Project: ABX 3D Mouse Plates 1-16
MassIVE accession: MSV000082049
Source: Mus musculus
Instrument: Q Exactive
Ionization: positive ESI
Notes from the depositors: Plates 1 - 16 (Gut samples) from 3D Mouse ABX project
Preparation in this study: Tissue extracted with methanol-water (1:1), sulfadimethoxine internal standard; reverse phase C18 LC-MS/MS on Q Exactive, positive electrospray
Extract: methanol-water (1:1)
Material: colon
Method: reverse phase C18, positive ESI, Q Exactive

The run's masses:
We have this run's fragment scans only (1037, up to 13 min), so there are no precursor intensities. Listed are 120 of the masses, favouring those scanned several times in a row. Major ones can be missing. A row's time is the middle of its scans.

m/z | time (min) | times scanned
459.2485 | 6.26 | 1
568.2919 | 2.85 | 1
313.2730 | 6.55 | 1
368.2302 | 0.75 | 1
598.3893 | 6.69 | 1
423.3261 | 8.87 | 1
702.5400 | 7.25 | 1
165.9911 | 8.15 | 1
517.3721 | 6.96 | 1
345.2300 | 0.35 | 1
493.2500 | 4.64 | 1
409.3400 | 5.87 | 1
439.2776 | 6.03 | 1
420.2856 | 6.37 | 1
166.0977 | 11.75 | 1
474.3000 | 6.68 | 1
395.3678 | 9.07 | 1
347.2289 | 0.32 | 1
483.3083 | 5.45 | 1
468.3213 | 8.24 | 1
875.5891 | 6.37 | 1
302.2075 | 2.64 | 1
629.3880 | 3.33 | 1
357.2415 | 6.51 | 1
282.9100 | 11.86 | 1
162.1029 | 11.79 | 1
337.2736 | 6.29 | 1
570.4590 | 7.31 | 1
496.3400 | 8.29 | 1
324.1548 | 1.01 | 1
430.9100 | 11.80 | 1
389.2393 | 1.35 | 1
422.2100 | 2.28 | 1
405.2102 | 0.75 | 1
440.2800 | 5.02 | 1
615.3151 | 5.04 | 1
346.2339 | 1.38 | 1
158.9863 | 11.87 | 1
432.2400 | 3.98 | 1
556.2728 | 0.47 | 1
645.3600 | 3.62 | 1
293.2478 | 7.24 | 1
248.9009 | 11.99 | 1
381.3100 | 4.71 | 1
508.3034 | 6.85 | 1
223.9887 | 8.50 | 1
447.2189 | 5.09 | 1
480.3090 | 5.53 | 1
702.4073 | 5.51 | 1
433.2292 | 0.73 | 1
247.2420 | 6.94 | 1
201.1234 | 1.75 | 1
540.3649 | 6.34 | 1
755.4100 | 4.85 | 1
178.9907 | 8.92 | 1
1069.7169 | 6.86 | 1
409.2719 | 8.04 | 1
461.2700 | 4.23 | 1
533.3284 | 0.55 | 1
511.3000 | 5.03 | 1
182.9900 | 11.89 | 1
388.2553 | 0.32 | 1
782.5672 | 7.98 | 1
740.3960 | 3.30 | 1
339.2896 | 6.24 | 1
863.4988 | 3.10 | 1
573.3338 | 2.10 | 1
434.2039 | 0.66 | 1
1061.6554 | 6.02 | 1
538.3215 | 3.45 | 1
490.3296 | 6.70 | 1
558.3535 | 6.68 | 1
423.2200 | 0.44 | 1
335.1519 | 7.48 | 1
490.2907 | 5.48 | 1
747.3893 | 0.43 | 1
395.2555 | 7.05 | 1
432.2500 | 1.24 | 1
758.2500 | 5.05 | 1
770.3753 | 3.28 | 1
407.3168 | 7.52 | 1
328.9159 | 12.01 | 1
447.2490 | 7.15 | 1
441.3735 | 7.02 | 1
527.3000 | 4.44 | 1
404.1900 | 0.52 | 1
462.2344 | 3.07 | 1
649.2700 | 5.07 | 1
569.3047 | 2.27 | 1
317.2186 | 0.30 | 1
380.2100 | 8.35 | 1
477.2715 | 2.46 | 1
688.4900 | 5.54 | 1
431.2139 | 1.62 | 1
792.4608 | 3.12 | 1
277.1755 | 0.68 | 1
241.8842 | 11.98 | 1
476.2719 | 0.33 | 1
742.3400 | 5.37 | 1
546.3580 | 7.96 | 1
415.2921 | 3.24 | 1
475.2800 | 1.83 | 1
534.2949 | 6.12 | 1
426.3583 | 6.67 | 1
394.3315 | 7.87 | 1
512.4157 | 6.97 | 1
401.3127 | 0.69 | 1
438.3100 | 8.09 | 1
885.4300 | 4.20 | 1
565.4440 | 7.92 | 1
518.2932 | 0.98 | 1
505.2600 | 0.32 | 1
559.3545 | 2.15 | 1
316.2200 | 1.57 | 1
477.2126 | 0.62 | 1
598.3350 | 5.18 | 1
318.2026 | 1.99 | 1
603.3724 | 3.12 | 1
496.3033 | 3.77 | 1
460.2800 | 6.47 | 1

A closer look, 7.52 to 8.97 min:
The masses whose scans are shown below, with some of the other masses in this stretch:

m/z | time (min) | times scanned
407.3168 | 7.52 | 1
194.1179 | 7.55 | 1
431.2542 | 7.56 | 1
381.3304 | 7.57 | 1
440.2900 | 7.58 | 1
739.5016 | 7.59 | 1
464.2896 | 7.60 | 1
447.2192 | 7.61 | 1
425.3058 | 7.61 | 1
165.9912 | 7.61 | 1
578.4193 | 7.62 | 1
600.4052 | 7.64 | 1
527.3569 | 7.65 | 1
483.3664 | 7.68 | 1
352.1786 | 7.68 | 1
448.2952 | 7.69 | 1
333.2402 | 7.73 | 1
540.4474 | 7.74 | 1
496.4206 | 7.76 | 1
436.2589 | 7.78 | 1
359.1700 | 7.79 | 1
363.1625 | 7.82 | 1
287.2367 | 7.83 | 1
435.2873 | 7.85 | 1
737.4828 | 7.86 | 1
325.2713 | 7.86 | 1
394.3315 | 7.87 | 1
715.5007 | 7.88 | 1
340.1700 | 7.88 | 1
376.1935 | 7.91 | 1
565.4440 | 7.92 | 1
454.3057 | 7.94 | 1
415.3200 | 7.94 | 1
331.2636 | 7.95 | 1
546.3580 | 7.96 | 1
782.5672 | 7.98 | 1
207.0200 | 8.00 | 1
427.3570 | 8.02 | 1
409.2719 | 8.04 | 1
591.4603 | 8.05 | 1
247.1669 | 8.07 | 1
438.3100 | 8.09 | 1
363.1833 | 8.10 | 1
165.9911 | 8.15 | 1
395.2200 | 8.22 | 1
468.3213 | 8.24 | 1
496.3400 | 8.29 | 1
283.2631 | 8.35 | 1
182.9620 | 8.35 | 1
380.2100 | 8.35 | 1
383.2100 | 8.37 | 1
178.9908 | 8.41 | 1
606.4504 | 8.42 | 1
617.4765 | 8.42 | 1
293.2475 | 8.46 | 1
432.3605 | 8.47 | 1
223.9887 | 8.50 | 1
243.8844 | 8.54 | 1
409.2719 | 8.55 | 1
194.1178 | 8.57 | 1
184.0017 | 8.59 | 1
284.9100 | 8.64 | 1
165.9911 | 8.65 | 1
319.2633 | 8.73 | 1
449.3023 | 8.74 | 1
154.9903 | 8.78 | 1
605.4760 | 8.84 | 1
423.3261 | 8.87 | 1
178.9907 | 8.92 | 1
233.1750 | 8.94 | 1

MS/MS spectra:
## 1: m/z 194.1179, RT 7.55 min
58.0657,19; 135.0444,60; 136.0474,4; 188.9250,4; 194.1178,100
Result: [M]+ of C11H16NO2; best candidate, uncertain: (4-carboxyphenyl)methyl-trimethylazanium, C[N+](C)(C)Cc1ccc(C(=O)O)cc1.
Peak formulas, by exact mass: 58.0657 C3H8N+ | 135.0444 C8H7O2+ (loss of C3H9N) | 194.1178 C11H16NO2+ precursor
Structure candidates for C11H16NO2 [M]+, most likely first: (4-carboxyphenyl)methyl-trimethylazanium, C[N+](C)(C)Cc1ccc(C(=O)O)cc1, p=0.57 | (3-carboxyphenyl)methyl-trimethylazanium, C[N+](C)(C)Cc1cccc(C(=O)O)c1, p=0.06 | none of these, p=0.37

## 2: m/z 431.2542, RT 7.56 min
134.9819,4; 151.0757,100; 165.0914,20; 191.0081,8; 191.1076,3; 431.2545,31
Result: Tentative composition C24H35N2O5+. This scan alone may not settle the call.
Peak formulas, by exact mass: 151.0757 C9H11O2+ | 165.0914 C10H13O2+ | 431.2545 C24H35N2O5+ precursor

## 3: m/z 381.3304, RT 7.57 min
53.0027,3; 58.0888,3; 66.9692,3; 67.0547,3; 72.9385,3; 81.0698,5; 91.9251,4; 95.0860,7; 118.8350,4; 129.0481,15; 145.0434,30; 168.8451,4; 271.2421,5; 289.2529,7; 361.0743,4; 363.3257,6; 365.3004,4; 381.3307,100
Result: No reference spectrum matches. No confident formula. By mass alone: 95.0860 C7H11+, 81.0698 C6H9+, 67.0547 C5H7+.

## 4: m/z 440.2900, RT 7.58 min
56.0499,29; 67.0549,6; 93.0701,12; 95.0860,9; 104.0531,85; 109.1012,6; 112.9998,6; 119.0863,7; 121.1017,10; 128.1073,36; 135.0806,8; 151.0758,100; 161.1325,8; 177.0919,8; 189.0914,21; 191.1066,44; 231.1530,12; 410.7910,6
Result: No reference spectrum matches. No confident formula. By mass alone: 161.1325 C12H17+, 151.0758 C9H11O2+, 135.0806 C9H11O+, 128.1073 C7H14NO+, 121.1017 C9H13+, 119.0863 C9H11+, 109.1012 C8H13+, 95.0860 C7H11+, 93.0701 C7H9+, 67.0549 C5H7+, 56.0499 C3H6N+.

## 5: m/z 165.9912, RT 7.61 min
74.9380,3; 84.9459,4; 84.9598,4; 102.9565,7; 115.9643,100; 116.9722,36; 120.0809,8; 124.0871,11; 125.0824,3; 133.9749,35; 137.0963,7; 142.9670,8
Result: Likely inorganic or metal-containing ion.

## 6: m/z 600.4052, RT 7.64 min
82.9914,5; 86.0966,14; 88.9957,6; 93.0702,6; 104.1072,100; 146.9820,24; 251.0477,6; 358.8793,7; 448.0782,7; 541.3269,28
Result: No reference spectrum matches. No confident formula. By mass alone: 104.1072 C5H14NO+, 93.0702 C7H9+, 86.0966 C5H12N+. Commonly read as 104.1072 (choline), though other structures fit.

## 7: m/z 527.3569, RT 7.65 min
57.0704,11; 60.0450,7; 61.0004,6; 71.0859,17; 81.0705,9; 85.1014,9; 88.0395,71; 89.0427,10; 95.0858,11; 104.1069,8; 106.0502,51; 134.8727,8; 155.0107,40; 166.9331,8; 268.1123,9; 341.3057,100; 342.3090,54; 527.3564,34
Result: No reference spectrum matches. No confident formula. By mass alone: 106.0502 C3H8NO3+, 104.1069 C5H14NO+, 95.0858 C7H11+, 88.0395 C3H6NO2+, 85.1014 C6H13+, 81.0705 C6H9+, 71.0859 C5H11+, 60.0450 C2H6NO+, 57.0704 C4H9+.

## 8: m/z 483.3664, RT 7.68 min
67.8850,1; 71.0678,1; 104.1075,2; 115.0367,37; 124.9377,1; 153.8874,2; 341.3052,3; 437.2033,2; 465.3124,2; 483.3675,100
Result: Tentative composition C26H52NaO6+.
Peak formulas, by exact mass: 115.0367 C3H8NaO3+ | 341.3052 C21H41O3+ | 483.3675 C26H52NaO6+ precursor

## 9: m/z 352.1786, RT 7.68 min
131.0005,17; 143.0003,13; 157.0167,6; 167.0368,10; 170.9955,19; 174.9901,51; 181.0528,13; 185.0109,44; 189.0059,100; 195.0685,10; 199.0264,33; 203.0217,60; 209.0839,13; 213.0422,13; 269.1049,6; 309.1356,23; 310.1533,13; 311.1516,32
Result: Likely metal adduct ion.

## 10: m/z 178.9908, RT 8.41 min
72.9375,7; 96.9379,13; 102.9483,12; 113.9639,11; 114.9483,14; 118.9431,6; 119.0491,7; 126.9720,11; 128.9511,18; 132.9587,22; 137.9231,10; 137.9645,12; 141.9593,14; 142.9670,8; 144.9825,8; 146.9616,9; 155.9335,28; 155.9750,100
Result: Likely inorganic or metal-containing ion.

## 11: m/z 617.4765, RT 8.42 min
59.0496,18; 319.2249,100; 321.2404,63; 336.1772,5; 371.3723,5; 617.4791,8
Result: Likely formula C36H66O6 ([M+Na]+, ion C36H66NaO6+). This scan alone may not settle the call.
Peak formulas, by exact mass: 59.0496 C3H7O+ | 319.2249 C18H32NaO3+ | 321.2404 C18H34NaO3+ | 617.4791 C36H66NaO6+ precursor

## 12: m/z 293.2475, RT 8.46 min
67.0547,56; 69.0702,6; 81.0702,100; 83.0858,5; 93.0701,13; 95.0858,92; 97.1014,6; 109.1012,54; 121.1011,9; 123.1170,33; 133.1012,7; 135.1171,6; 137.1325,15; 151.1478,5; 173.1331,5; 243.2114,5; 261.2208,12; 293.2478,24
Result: A weak lead: FA 18:3 methyl ester, C19H32O2, [M+H]+.
Peak formulas, by exact mass: 67.0547 C5H7+ | 69.0702 C5H9+ | 81.0702 C6H9+ | 83.0858 C6H11+ | 93.0701 C7H9+ | 95.0858 C7H11+ | 97.1014 C7H13+ | 109.1012 C8H13+ | 121.1011 C9H13+ | 123.1170 C9H15+ | 133.1012 C10H13+ | 135.1171 C10H15+ | 137.1325 C10H17+ | 151.1478 C11H19+ | 243.2114 C18H27+ | 261.2208 C18H29O+ (loss of CH4O) | 293.2478 C19H33O2+ precursor

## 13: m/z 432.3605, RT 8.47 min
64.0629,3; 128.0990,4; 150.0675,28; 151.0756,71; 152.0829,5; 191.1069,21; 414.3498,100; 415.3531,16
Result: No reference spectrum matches. Candidate ion formulas, none certain: C24H51NO3P+, score 0.20. Mass differences fit H2O to 414.3498.

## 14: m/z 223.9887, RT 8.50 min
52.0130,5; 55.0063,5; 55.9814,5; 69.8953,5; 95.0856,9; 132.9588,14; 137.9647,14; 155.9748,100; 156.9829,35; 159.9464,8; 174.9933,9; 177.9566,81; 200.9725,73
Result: Likely inorganic or metal-containing ion.

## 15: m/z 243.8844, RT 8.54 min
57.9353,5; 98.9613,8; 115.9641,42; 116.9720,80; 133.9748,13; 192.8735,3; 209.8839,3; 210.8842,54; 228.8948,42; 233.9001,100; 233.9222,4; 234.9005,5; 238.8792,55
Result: Likely inorganic or metal-containing ion.

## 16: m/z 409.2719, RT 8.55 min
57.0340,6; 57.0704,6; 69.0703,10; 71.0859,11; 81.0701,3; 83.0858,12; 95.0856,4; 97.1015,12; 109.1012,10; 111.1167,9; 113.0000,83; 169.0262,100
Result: Likely formula C20H41O6P ([M+H]+, ion C20H42O6P+).
Peak formulas, by exact mass: 57.0340 C3H5O+ | 57.0704 C4H9+ | 69.0703 C5H9+ | 71.0859 C5H11+ | 83.0858 C6H11+ | 95.0856 C7H11+ | 97.1015 C7H13+ | 109.1012 C8H13+ | 111.1167 C8H15+ | 113.0000 CH6O4P+ | 169.0262 C4H10O5P+
Structure candidates for C20H41O6P [M+H]+, most likely first: CCCCCCCCCCCCCCCC1OCC(COP(=O)(O)OC)O1 (in silico), p=0.19 | none of these, p=0.81

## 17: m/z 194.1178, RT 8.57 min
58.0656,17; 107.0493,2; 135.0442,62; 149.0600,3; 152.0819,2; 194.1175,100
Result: [M]+ of C11H16NO2; best candidate, uncertain: (4-carboxyphenyl)methyl-trimethylazanium, C[N+](C)(C)Cc1ccc(C(=O)O)cc1.
Peak formulas, by exact mass: 58.0656 C3H8N+ | 135.0442 C8H7O2+ (loss of C3H9N) | 149.0600 C9H9O2+ (loss of C2H7N) | 194.1175 C11H16NO2+ precursor
Structure candidates for C11H16NO2 [M]+, most likely first: (4-carboxyphenyl)methyl-trimethylazanium, C[N+](C)(C)Cc1ccc(C(=O)O)cc1, p=0.57 | (3-carboxyphenyl)methyl-trimethylazanium, C[N+](C)(C)Cc1cccc(C(=O)O)c1, p=0.06 | none of these, p=0.37

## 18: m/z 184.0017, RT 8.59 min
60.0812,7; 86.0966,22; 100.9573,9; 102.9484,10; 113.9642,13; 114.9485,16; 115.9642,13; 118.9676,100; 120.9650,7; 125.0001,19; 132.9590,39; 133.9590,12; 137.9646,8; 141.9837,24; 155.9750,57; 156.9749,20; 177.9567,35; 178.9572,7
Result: Likely inorganic or metal-containing ion.

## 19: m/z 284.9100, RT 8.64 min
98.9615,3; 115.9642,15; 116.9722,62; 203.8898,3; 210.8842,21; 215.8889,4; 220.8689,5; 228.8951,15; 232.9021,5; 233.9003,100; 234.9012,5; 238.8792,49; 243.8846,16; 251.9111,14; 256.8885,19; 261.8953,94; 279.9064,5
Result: Likely inorganic or metal-containing ion.

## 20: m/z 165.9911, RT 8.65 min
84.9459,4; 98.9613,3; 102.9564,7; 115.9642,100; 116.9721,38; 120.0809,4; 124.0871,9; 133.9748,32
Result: Likely inorganic or metal-containing ion.

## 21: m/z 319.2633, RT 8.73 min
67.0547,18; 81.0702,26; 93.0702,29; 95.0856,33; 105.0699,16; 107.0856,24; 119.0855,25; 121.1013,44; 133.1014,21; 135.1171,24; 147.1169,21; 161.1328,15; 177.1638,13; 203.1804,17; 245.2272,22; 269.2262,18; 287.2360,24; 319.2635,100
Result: A weak lead: FA 20:3;O methyl ester, C21H36O3, [M+H-H2O]+.
Peak formulas, by exact mass: 67.0547 C5H7+ | 81.0702 C6H9+ | 93.0702 C7H9+ | 95.0856 C7H11+ | 105.0699 C8H9+ | 107.0856 C8H11+ | 119.0855 C9H11+ | 121.1013 C9H13+ | 133.1014 C10H13+ | 135.1171 C10H15+ | 147.1169 C11H15+ | 161.1328 C12H17+ | 177.1638 C13H21+ | 203.1804 C15H23+ | 245.2272 C18H29+ (loss of C3H6O2) | 269.2262 C20H29+ | 319.2635 C21H35O2+ precursor

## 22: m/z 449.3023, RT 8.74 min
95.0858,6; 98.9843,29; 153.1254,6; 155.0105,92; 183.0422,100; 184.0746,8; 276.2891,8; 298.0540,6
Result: Tentative composition C23H46O6P+. This scan alone may not settle the call.
Peak formulas, by exact mass: 95.0858 C7H11+ | 98.9843 H4O4P+ | 155.0105 C3H8O5P+ | 183.0422 C5H12O5P+

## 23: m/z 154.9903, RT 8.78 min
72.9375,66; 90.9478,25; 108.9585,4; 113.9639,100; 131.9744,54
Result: Likely inorganic or metal-containing ion.

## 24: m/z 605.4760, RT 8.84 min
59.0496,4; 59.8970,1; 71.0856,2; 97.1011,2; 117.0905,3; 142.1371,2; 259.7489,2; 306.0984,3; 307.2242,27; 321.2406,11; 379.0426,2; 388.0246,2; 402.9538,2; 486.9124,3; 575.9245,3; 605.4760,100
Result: Tentative composition C35H66NaO6+.
Peak formulas, by exact mass: 59.0496 C3H7O+ | 71.0856 C5H11+ | 97.1011 C7H13+ | 117.0905 C6H13O2+ | 307.2242 C17H32NaO3+ | 321.2406 C18H34NaO3+ | 605.4760 C35H66NaO6+ precursor

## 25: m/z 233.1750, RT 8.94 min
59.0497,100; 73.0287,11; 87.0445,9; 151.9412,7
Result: Likely formula C12H24O4 ([M+H]+, ion C12H25O4+).
Peak formulas, by exact mass: 59.0497 C3H7O+ | 73.0287 C3H5O2+ | 87.0445 C4H7O2+

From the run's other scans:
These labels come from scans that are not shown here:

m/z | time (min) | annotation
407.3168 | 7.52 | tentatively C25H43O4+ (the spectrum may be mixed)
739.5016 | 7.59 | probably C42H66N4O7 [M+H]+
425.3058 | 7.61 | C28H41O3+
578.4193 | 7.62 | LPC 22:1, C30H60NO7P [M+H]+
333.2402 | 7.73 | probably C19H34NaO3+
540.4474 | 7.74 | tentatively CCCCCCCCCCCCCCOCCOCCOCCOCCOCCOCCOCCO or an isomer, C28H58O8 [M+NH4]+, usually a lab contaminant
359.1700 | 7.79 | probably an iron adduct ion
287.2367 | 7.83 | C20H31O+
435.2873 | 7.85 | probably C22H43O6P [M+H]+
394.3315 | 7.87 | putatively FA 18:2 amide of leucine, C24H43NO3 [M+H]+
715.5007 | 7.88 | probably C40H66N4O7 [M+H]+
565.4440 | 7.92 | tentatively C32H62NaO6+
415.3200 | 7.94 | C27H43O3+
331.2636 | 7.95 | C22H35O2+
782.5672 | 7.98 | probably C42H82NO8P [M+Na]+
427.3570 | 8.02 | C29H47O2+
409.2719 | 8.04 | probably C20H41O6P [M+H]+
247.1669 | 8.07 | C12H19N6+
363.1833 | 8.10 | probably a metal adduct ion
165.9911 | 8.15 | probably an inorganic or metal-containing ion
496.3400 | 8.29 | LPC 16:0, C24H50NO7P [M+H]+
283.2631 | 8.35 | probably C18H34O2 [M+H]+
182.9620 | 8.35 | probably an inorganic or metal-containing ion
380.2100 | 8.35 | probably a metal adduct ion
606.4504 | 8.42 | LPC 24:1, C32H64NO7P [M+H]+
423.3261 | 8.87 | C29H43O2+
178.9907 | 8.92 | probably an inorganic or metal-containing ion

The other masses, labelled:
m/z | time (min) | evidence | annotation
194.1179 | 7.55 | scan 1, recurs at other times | tentatively (4-carboxyphenyl)methyl-trimethylazanium, C11H16NO2 [M]+, usually a lab contaminant (perhaps background, or a peak's tail)
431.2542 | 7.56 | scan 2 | tentatively C24H35N2O5+
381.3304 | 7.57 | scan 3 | unassigned
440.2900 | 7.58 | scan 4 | unassigned
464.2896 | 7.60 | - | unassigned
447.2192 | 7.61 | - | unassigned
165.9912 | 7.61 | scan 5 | probably an inorganic or metal-containing ion
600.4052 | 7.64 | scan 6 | unassigned
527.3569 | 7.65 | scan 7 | unassigned
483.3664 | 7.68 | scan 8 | tentatively C26H52NaO6+
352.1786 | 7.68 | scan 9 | probably a metal adduct ion
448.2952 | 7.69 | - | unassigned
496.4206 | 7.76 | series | probably an ethoxylated polymer, one of a series with steps of C2H4O
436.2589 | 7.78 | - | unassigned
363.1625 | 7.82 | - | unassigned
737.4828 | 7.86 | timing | probably [M+Na]+ of the molecule that gives 715.5007 (C40H66N4O7)
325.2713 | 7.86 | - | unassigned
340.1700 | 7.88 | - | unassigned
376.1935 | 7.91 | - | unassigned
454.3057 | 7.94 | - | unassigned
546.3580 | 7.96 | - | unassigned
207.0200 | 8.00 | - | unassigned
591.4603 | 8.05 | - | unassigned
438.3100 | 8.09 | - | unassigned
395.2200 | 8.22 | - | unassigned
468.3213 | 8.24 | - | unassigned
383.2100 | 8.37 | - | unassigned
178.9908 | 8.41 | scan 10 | probably an inorganic or metal-containing ion
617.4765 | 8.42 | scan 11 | probably C36H66O6 [M+Na]+
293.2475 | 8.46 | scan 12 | tentatively FA 18:3 methyl ester, C19H32O2 [M+H]+
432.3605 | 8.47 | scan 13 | unassigned
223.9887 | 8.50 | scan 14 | probably an inorganic or metal-containing ion
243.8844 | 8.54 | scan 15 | probably an inorganic or metal-containing ion
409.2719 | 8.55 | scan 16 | probably C20H41O6P [M+H]+
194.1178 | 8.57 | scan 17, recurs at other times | tentatively (4-carboxyphenyl)methyl-trimethylazanium, C11H16NO2 [M]+, usually a lab contaminant (perhaps background, or a peak's tail)
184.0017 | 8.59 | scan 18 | probably an inorganic or metal-containing ion
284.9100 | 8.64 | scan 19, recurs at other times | probably an inorganic or metal-containing ion (perhaps background, or a peak's tail)
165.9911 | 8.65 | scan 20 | probably an inorganic or metal-containing ion
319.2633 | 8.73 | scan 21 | tentatively FA 20:3;O methyl ester, C21H36O3 [M+H-H2O]+
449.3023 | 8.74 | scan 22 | tentatively C23H46O6P+
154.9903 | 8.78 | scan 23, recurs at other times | probably an inorganic or metal-containing ion (perhaps background, or a peak's tail)
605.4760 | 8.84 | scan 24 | tentatively C35H66NaO6+
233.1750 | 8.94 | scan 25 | probably C12H24O4 [M+H]+

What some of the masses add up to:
- At 7.88 min, 2 masses probably come from one molecule, C40H66N4O7: 715.5007 [M+H]+ and 737.4828 [M+Na]+.